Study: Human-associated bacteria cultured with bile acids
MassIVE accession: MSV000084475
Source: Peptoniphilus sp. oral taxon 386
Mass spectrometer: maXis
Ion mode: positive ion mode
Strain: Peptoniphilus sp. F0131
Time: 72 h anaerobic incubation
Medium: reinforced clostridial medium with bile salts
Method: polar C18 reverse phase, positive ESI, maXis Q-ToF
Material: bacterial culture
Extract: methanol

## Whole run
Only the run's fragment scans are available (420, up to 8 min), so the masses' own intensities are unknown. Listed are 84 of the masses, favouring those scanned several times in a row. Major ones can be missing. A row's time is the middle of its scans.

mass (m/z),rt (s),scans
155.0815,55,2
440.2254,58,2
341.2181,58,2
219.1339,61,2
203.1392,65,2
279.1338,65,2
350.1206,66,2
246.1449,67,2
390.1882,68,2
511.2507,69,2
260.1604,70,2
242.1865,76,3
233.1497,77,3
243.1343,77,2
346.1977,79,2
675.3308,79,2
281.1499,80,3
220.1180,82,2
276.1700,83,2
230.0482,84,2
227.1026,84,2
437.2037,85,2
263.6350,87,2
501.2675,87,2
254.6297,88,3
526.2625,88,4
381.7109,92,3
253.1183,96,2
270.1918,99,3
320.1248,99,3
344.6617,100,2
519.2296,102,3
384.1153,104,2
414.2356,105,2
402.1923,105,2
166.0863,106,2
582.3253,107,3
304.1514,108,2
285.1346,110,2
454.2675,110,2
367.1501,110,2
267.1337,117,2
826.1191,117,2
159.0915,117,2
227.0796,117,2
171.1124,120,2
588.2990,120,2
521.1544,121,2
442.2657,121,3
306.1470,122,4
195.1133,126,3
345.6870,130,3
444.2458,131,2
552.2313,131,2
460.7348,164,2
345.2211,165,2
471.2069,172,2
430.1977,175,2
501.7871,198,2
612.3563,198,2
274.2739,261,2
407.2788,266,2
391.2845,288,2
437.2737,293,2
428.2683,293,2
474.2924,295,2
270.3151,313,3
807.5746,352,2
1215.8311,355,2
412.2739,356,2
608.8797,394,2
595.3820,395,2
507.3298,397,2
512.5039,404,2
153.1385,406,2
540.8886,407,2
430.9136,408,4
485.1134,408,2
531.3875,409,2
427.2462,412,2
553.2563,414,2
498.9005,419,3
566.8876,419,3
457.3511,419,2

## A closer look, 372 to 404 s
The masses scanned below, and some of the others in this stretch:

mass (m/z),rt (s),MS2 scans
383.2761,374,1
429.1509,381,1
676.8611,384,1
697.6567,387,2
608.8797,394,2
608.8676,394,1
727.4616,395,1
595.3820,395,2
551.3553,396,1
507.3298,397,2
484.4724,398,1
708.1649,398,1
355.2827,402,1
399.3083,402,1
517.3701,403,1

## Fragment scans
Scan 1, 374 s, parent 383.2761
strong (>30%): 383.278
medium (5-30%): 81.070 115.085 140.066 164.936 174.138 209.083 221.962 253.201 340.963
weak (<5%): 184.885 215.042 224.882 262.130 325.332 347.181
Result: Ion formula probably C20H40NaO5+. Another ion of the same compound would help confirm this.

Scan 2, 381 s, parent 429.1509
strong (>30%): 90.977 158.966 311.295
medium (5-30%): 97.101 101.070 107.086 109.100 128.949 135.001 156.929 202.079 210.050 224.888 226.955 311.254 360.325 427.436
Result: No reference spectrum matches. No confident formula. By mass alone: 109.100 C8H13+, 107.086 C8H11+, 97.101 C7H13+.

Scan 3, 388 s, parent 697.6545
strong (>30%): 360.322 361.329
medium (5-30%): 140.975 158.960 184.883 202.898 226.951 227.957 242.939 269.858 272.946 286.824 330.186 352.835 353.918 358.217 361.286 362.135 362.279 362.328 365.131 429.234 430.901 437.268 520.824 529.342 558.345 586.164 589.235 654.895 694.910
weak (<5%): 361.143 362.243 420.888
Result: Ion formula probably C44H86N2NaO2+. A better scan would help confirm this.

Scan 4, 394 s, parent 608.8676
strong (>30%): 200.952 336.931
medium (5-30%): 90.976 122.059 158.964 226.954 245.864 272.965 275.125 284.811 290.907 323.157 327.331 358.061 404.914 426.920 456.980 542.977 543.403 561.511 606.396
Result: Likely inorganic or metal-containing ion. (p = 0.65)

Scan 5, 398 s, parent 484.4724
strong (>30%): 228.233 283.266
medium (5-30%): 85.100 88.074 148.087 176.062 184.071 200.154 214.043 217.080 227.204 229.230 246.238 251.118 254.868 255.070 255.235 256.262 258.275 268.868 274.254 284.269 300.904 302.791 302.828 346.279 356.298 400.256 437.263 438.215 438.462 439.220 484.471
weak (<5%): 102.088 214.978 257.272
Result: The ion is C30H62NO3+.

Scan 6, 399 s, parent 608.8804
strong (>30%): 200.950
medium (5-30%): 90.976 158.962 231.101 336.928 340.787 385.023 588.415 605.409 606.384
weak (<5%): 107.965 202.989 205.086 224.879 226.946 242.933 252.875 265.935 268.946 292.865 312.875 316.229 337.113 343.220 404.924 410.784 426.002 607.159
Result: Likely inorganic or metal-containing ion. (p = 0.65)

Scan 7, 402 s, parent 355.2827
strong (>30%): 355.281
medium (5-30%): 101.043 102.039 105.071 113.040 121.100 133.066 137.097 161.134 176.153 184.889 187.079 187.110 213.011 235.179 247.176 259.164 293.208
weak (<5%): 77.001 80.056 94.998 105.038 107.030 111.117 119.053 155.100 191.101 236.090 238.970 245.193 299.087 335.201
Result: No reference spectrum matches. No confident formula. By mass alone: 137.097 C9H13O+, 121.100 C9H13+, 111.117 C8H15+, 105.071 C8H9+.

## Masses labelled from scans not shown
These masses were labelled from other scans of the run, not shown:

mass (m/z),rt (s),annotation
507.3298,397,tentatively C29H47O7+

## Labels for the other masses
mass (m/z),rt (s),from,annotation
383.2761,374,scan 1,tentatively C20H40NaO5+
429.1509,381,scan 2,unlabelled
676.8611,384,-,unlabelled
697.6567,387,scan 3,tentatively C44H86N2NaO2+
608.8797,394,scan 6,probably an inorganic or metal-containing ion
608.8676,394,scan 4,probably an inorganic or metal-containing ion
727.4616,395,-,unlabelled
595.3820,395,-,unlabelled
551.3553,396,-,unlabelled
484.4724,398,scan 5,probably C30H62NO3+
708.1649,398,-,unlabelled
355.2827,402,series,"probably an ethoxylated polymer, one of a series with steps of C2H4O"
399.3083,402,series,"probably an ethoxylated polymer, one of a series with steps of C2H4O"
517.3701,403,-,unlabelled